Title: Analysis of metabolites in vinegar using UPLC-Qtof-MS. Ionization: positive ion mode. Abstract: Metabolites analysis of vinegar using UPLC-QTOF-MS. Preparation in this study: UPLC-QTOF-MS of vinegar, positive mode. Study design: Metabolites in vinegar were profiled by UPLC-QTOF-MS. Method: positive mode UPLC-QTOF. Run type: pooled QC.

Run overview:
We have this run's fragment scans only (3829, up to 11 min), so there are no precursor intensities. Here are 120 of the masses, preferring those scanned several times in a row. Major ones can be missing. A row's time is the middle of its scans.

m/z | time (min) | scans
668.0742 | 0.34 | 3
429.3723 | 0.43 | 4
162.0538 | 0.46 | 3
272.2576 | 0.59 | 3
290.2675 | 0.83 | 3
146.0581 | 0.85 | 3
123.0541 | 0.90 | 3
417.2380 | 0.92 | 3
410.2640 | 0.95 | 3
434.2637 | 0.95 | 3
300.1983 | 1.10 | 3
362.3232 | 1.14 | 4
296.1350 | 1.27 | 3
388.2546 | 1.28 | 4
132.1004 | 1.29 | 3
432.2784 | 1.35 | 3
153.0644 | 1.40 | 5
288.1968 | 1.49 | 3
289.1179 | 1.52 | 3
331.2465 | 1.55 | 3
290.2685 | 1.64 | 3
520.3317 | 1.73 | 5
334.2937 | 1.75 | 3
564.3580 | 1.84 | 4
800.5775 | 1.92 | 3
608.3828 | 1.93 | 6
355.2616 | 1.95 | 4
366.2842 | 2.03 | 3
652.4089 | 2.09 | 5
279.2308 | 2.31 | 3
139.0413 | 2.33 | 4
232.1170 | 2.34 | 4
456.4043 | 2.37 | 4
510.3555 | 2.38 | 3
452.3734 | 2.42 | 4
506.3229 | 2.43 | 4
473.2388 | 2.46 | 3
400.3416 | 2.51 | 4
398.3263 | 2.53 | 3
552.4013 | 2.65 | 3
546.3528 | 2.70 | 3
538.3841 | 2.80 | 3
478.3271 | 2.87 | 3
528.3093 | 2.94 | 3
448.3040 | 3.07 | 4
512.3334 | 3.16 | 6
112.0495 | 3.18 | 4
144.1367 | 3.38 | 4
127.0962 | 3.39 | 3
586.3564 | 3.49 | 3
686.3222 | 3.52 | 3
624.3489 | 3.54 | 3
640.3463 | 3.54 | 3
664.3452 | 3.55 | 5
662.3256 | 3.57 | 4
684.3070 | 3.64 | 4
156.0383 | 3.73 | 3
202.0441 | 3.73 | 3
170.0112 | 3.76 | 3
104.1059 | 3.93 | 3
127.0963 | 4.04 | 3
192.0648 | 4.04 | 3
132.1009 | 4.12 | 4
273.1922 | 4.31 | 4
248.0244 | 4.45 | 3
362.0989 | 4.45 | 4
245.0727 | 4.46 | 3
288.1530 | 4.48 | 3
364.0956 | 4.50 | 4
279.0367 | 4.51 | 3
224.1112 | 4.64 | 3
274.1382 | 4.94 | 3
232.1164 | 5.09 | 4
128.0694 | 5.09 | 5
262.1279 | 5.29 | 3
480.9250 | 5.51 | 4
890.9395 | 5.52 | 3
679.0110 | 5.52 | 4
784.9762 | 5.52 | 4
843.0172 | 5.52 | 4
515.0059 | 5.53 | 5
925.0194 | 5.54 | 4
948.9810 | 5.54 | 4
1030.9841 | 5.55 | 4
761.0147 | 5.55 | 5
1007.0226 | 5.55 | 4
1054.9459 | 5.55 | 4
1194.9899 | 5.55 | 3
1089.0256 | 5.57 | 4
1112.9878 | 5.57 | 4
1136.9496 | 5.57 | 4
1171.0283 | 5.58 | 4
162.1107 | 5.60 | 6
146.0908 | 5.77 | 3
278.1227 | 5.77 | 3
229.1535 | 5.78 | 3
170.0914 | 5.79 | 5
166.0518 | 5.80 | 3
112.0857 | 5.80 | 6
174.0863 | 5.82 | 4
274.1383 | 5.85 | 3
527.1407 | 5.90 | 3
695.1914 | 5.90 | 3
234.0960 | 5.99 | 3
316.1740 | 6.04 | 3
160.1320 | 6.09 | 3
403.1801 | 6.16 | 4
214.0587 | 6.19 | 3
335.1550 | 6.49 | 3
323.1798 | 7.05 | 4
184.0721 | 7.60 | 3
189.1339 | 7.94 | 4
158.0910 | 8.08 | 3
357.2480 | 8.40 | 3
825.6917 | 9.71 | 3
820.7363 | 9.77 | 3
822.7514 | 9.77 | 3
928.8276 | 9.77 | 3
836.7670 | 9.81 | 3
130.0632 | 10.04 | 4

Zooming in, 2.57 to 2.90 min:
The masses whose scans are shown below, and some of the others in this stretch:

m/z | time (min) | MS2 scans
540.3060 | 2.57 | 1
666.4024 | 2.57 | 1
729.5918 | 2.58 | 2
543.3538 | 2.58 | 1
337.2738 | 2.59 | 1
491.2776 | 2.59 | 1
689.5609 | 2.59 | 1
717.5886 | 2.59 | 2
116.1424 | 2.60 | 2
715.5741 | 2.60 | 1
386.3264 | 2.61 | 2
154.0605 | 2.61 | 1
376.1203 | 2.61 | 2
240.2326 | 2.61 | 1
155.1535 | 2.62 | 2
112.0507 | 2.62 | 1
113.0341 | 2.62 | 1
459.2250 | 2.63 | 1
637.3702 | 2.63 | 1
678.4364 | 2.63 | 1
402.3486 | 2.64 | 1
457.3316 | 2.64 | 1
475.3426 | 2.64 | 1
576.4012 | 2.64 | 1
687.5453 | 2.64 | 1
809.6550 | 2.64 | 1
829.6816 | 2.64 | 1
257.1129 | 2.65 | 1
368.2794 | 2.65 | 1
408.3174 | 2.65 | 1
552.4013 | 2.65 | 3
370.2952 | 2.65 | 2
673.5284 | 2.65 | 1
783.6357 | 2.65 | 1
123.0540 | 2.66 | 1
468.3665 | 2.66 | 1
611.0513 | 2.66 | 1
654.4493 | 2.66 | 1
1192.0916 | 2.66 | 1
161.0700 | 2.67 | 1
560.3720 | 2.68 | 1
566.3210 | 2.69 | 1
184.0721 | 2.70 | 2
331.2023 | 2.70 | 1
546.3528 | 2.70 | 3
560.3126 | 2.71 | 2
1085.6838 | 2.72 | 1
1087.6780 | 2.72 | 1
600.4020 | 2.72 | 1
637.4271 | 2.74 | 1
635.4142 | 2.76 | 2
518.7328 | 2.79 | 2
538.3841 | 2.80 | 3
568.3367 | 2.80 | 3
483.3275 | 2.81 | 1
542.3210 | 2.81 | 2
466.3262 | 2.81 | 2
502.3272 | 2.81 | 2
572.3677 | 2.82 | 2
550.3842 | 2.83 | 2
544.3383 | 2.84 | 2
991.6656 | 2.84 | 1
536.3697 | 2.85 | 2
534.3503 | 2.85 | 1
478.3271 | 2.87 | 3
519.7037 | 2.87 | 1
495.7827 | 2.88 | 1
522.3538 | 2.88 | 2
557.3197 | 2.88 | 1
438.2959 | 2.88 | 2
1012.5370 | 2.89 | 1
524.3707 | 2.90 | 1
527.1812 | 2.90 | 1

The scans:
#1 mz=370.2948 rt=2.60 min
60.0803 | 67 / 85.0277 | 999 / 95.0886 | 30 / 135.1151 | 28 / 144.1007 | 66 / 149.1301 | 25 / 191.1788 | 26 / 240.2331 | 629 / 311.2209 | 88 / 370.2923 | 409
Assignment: Fragments are those of a acylcarnitine. Mass fits CAR 14:1, C21H39NO4, as [M+H]+. The chain is known only by its carbons and double bonds.
Assigned peaks: 60.0803: C3H10N+; 85.0277: C4H5O2+; 144.1007: C7H14NO2+; 240.2331: C15H30NO+ loss of C6H10O3; 311.2209: C18H31O4+ loss of C3H9N; 370.2923: C21H40NO4+ (precursor)

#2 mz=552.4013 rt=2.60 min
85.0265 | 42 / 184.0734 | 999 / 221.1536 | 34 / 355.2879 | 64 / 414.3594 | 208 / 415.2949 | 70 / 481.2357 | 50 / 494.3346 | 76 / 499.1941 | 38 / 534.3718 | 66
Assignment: Likely formula C28H58NO7P ([M+H]+, ion C28H59NO7P+). Confidence 0.71.
Assigned peaks: 85.0265: C4H5O2+

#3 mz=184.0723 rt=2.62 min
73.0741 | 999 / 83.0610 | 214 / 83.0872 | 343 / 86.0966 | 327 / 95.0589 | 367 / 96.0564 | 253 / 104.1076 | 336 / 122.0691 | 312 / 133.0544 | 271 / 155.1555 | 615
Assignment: Composition C5H15NO4P+; not identified further. A better scan would help confirm this. Some main peaks are unassigned, so the spectrum may be mixed.

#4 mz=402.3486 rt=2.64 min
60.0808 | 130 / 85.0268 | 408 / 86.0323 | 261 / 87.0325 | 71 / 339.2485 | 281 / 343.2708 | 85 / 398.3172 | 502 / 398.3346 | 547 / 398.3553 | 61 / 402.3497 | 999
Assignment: Tentative composition C23H46NO4+. What was isolated is the M+2 isotope of that ion.

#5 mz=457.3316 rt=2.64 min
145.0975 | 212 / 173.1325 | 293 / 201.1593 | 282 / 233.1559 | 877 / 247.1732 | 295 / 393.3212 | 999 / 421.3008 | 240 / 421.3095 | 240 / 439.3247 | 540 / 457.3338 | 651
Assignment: Neutral losses: H2O to 439.3247, 2 H2O to 421.3095. No confident formula. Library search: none.

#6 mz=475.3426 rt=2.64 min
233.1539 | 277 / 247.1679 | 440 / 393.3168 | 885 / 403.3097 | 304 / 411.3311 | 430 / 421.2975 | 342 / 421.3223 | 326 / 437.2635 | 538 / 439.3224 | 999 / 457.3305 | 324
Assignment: Neutral losses: H2O to 457.3305, 2 H2O to 439.3224, CH2O2 + H2O to 411.3311. No confident formula. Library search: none.

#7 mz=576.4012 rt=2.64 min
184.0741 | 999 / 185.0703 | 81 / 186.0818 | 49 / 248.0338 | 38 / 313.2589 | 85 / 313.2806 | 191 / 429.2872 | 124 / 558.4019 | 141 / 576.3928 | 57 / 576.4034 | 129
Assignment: Tentatively the lipid LPC 22:2 (C30H58NO7P, [M+H]+). Confidence 0.61.

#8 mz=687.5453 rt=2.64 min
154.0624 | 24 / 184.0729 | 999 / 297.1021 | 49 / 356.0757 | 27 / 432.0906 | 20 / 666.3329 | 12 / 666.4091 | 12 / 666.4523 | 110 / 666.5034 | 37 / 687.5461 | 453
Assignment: Likely the lipid SM 33:2;O2 (C38H75N2O6P, [M+H]+). Confidence 0.80.

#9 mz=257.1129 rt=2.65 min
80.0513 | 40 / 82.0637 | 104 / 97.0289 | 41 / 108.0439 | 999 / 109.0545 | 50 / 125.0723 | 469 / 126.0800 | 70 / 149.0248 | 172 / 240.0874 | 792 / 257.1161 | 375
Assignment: Tentatively 1-(beta-Ribofuranosyl)-1,4-dihydronicotinamide, NC(=O)C1=CN(C2OC(CO)C(O)C2O)C=CC1 (C11H16N2O5, [M+H]+). Confidence 0.58.
Ranked candidates for C11H16N2O5 [M+H]+: 1-(beta-Ribofuranosyl)-1,4-dihydronicotinamide, NC(=O)C1=CN(C2OC(CO)C(O)C2O)C=CC1, p=58%; NC(=O)C1=CN(C2(O)COC(CO)C2O)C=CC1, p=3%; other, p=39%
Assigned peaks: 82.0637: C5H8N+ loss of C6H9NO5; 97.0289: C5H5O2+ loss of C6H12N2O3; 108.0439: C6H6NO+ loss of C5H11NO4; 125.0723: C6H9N2O+ loss of C5H8O4; 240.0874: C11H14NO5+ loss of NH3

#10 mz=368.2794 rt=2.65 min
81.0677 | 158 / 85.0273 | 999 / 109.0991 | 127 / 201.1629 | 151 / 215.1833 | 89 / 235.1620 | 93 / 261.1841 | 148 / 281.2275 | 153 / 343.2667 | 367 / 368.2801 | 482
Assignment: Tentative composition C21H38NO4+. Confidence 0.55.
Assigned peaks: 81.0677: C6H9+; 85.0273: C4H5O2+; 109.0991: C8H13+; 201.1629: C15H21+; 368.2801: C21H38NO4+ (precursor)

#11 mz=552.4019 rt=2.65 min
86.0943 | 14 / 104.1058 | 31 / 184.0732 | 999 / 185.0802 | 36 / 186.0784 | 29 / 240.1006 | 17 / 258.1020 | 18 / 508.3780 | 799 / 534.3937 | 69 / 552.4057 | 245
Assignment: Level 3: LPC 20:0 | C28H58NO7P | [M+H]+.
Assigned peaks: 508.3780: C26H55NO6P+ loss of C2H4O; 534.3937: C28H57NO6P+ loss of H2O; 552.4057: C28H59NO7P+ (precursor)

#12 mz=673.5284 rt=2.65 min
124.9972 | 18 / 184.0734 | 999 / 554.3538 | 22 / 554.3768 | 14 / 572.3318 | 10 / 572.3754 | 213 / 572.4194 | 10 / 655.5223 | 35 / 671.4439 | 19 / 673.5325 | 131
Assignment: [M+H]+ of SM 32:2;O2, C37H73N2O6P (rule-based lipid annotation).

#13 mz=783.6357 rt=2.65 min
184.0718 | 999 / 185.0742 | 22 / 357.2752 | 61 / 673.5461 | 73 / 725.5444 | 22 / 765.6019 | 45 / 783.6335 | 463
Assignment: Fragments are those of a sphingomyelin. Mass fits SM 40:3;O2, C45H87N2O6P, as [M+H]+.
Assigned peaks: 184.0718: C5H15NO4P+; 673.5461: C39H78O6P+ loss of C6H10N2; 783.6335: C45H88N2O6P+ (precursor)

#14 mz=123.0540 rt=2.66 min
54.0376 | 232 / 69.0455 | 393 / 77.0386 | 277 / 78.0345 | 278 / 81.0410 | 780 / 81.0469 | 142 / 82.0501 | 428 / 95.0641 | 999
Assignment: Likely formula C6H6N2O ([M+H]+, ion C6H7N2O+).

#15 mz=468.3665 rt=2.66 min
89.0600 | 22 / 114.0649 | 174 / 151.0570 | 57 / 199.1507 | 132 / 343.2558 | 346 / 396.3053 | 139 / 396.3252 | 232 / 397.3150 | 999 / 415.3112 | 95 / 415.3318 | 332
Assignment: Tentative composition C27H50NO5+. Confidence 0.65.
Assigned peaks: 396.3053: C23H42NO4+ loss of C4H8O; 396.3252: C27H42NO+

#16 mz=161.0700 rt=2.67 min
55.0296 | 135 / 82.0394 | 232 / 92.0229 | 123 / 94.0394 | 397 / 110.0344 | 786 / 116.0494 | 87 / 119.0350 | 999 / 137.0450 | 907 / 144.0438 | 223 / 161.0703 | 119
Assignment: Neutral losses: NH3 to 144.0438. Fragments with one fitting formula: 55.0296 C2H3N2+. No confident formula. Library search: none.

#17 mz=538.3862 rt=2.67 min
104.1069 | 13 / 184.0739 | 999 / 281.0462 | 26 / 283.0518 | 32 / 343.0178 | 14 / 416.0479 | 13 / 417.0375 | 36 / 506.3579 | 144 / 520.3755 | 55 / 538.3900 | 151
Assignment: Likely the lipid LPC 19:0 (C27H56NO7P, [M+H]+). Confidence 0.80.
Assigned peaks: 506.3579: C26H53NO6P+ loss of CH4O; 520.3755: C27H55NO6P+ loss of H2O; 538.3900: C27H57NO7P+ (precursor)

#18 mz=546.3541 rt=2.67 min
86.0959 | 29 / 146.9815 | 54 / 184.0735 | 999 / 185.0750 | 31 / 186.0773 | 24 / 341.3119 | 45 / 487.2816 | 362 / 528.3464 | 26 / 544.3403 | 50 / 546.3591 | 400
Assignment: Likely formula C28H52NO7P ([M+H]+, ion C28H53NO7P+). Confidence 0.85.
Assigned peaks: 487.2816: C25H44O7P+ loss of C3H9N; 546.3591: C28H53NO7P+ (precursor)

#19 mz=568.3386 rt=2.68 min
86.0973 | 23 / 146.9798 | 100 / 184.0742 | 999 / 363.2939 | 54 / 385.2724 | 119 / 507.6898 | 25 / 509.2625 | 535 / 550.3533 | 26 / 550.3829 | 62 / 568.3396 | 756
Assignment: Composition C28H52NNaO7P+; not identified further. Another ion of the same compound would help confirm this. Confidence 0.97.
Assigned peaks: 146.9798: C2H5NaO4P+; 509.2625: C25H43NaO7P+ loss of C3H9N; 568.3396: C28H52NNaO7P+ (precursor)

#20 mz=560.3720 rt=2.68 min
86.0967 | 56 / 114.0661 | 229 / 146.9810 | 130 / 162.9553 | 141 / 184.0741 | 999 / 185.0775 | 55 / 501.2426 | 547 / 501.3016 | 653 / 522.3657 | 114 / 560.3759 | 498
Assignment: Composition C27H56NNaO7P+; not identified further. Another ion of the same compound would help confirm this. Confidence 0.96.
Assigned peaks: 86.0967: C5H12N+; 146.9810: C2H5NaO4P+

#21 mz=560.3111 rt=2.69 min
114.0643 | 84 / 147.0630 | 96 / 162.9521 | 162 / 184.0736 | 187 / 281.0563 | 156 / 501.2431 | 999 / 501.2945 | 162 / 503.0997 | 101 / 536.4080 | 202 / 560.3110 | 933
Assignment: Tentative composition C26H52KNO7P+. A better scan would help confirm this.

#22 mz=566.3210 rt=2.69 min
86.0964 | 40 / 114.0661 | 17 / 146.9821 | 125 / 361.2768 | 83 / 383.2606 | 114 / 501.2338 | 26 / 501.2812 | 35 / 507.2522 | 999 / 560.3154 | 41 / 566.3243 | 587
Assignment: Composition C28H50NNaO7P+; not identified further.

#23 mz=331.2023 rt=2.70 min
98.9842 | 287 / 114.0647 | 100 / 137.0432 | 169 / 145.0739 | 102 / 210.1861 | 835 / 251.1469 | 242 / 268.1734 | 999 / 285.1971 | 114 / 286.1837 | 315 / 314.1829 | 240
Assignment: Neutral losses: CH3NO to 286.1837, CH2O2 to 285.1971. Formula candidates: C16H31N2O3S+ 0.21. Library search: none.

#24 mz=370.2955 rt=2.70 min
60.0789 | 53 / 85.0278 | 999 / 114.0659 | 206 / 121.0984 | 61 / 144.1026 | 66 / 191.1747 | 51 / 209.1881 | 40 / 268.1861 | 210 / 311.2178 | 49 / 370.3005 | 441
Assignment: Likely formula C21H40NO4 ([M]+, ion C21H40NO4+). Confidence 0.84.
Assigned peaks: 60.0789: C3H10N+; 85.0278: C4H5O2+; 144.1026: C7H14NO2+; 311.2178: C18H31O4+ loss of C3H9N

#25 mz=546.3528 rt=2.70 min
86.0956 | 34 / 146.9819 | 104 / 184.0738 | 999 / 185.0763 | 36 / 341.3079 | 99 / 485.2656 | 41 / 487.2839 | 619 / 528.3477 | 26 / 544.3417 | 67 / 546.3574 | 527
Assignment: Likely formula C28H52NO7P ([M+H]+, ion C28H53NO7P+). Confidence 0.82. Class: Glycerophospholipids. A better scan would help confirm this.
Assigned peaks: 146.9819: C4H4O4P+; 487.2839: C25H44O7P+ loss of C3H9N; 546.3574: C28H53NO7P+ (precursor)

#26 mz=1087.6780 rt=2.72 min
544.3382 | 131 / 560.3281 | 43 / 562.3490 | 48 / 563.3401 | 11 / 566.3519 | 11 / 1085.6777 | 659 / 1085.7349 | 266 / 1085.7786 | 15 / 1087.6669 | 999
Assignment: Tentative composition C56H101N2O14P2+. Another ion of the same compound would help confirm this.

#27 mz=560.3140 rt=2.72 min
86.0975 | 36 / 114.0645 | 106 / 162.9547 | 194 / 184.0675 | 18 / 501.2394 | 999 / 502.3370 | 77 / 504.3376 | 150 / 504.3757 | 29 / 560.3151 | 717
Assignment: Likely the lipid LPC 18:1 (C26H52NO7P, [M+K]+). Confidence 0.79.
Assigned peaks: 162.9547: C2H5KO4P+; 501.2394: C23H43KO7P+ loss of C3H9N; 504.3376: C26H51NO6P+ loss of HKO; 560.3151: C26H52KNO7P+ (precursor)

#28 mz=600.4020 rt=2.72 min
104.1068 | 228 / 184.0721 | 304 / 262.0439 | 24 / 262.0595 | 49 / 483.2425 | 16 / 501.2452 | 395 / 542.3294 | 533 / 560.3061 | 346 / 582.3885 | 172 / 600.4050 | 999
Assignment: [M+H]+ of LPC 24:4, C32H58NO7P (rule-based lipid annotation).
Assigned peaks: 104.1068: C5H14NO+; 184.0721: C5H15NO4P+; 262.0439: C9H13NO6P+; 262.0595: C13H13NO3P+; 582.3885: C32H57NO6P+ loss of H2O; 600.4050: C32H59NO7P+ (precursor)

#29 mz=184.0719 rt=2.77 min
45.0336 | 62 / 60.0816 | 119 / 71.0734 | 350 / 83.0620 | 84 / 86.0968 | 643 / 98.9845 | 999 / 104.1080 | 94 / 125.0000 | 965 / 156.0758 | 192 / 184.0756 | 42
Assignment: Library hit: Phosphocholine; C5H14NO4P; [M+H]+; C[N+](C)(C)CCOP(=O)([O-])O.
Assigned peaks: 45.0336: C2H5O+ loss of C3H10NO3P; 60.0816: C3H10N+ protonated trimethylamine; 86.0968: C5H12N+ loss of H3PO4; 98.9845: H4O4P+ loss of C5H11N; 104.1080: C5H14NO+ choline; 125.0000: C2H6O4P+ loss of C3H9N

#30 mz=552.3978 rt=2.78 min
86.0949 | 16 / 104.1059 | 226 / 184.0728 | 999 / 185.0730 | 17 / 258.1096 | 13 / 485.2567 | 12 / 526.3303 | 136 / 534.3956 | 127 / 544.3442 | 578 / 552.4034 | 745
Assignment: Fragments are those of a lysophosphatidylcholine. Mass fits LPC 20:0, C28H58NO7P, as [M+H]+.
Assigned peaks: 104.1059: C5H14NO+; 534.3956: C28H57NO6P+ loss of H2O; 552.4034: C28H59NO7P+ (precursor)

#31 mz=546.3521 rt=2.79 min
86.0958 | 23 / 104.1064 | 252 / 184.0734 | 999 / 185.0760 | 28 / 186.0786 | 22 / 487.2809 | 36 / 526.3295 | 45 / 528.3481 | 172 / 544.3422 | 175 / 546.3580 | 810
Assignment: Likely the lipid LPC 20:3 (C28H52NO7P, [M+H]+). Confidence 0.71.
Assigned peaks: 104.1064: C5H14NO+; 528.3481: C28H51NO6P+ loss of H2O; 546.3580: C28H53NO7P+ (precursor)

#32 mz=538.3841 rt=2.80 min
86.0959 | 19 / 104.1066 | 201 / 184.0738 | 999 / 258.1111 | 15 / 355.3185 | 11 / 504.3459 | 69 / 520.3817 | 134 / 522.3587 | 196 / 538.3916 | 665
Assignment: Level 3: LPC 19:0 | C27H56NO7P | [M+H]+.
Assigned peaks: 104.1066: C5H14NO+; 504.3459: C26H51NO6P+; 522.3587: C26H53NO7P+ loss of CH4

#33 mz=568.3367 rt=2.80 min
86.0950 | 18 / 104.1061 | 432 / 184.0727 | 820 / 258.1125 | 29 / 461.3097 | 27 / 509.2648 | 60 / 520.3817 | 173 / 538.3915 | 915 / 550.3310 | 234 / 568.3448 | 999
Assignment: Neutral losses: H2O to 550.3310. Fragments with one fitting formula: 104.1061 C5H14NO+. Possible markers: 104.1061 (choline). No confident formula. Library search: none.

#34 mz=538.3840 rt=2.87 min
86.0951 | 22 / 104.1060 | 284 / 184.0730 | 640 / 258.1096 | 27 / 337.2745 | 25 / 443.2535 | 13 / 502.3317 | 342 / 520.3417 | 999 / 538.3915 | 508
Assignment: [M+H]+ of LPC 19:0, C27H56NO7P (rule-based lipid annotation).
Assigned peaks: 104.1060: C5H14NO+

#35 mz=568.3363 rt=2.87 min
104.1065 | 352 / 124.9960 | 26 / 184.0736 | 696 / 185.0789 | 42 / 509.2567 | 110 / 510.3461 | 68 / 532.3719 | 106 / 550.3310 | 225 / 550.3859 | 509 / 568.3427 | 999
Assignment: Tentatively the lipid LPC 22:6 (C30H50NO7P, [M+H]+). Confidence 0.64.
Assigned peaks: 104.1065: C5H14NO+; 550.3310: C30H49NO6P+ loss of H2O; 568.3427: C30H51NO7P+ (precursor)

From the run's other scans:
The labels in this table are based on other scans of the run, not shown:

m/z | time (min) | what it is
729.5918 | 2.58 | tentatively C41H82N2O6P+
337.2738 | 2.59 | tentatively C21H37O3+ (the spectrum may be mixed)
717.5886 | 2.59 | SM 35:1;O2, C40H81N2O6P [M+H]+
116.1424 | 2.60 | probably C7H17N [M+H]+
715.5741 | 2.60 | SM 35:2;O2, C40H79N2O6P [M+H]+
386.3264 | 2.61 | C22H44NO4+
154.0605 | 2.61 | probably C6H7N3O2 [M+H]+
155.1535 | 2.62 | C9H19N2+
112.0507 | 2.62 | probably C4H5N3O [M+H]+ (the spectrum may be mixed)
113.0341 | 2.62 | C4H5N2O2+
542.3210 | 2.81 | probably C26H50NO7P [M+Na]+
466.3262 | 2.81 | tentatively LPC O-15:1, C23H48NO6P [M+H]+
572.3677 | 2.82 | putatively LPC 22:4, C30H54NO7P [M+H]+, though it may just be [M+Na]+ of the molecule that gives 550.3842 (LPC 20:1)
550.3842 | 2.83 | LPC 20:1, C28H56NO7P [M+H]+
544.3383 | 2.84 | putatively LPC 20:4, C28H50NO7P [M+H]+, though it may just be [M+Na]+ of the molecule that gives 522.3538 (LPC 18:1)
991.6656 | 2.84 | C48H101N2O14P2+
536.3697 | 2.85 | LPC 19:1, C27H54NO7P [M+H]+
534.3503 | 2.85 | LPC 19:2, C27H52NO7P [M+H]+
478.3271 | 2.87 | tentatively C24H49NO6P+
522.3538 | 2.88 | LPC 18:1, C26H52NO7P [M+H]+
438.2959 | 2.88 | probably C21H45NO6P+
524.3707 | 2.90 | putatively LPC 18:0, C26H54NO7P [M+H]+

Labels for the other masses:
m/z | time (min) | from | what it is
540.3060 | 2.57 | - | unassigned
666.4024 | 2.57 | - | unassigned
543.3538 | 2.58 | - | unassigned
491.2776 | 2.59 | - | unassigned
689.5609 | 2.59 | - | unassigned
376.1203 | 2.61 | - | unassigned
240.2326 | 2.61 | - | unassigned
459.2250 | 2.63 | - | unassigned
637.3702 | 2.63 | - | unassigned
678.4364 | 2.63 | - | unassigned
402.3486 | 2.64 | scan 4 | perhaps an isotope peak of C23H46NO4+
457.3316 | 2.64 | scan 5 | unassigned
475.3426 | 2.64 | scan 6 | unassigned
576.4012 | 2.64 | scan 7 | tentatively LPC 22:2, C30H58NO7P [M+H]+
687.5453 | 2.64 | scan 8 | likely SM 33:2;O2, C38H75N2O6P [M+H]+
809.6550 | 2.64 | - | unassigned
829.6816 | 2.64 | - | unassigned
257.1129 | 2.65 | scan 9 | tentatively 1-(beta-Ribofuranosyl)-1,4-dihydronicotinamide, C11H16N2O5 [M+H]+
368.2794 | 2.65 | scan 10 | tentatively C21H38NO4+
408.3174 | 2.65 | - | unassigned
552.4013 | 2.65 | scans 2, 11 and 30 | LPC 20:0, C28H58NO7P [M+H]+
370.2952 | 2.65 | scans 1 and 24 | CAR 14:1, C21H39NO4 [M+H]+
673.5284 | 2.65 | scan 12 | SM 32:2;O2, C37H73N2O6P [M+H]+
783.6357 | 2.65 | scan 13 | SM 40:3;O2, C45H87N2O6P [M+H]+
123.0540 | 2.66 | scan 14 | probably C6H6N2O [M+H]+
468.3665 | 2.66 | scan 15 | tentatively C27H50NO5+
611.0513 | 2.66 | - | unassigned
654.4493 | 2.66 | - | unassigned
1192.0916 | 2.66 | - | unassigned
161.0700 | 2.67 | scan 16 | unassigned
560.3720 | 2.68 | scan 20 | probably C27H56NNaO7P+
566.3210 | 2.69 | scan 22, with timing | probably C28H50NNaO7P+, though it may just be [M+2Na-H]+ of the molecule that gives 560.3126 (likely LPC 18:1)
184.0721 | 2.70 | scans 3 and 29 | putatively Phosphocholine, C5H14NO4P [M+H]+
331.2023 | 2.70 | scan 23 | unassigned
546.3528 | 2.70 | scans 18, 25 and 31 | likely LPC 20:3, C28H52NO7P [M+H]+
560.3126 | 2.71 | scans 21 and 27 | likely LPC 18:1, C26H52NO7P [M+K]+
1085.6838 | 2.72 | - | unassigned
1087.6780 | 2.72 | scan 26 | tentatively C56H101N2O14P2+
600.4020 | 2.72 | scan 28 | LPC 24:4, C32H58NO7P [M+H]+
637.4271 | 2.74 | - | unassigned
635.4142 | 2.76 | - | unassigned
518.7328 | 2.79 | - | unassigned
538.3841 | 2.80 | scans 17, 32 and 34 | likely LPC 19:0, C27H56NO7P [M+H]+
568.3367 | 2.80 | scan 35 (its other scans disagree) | tentatively LPC 22:6, C30H50NO7P [M+H]+
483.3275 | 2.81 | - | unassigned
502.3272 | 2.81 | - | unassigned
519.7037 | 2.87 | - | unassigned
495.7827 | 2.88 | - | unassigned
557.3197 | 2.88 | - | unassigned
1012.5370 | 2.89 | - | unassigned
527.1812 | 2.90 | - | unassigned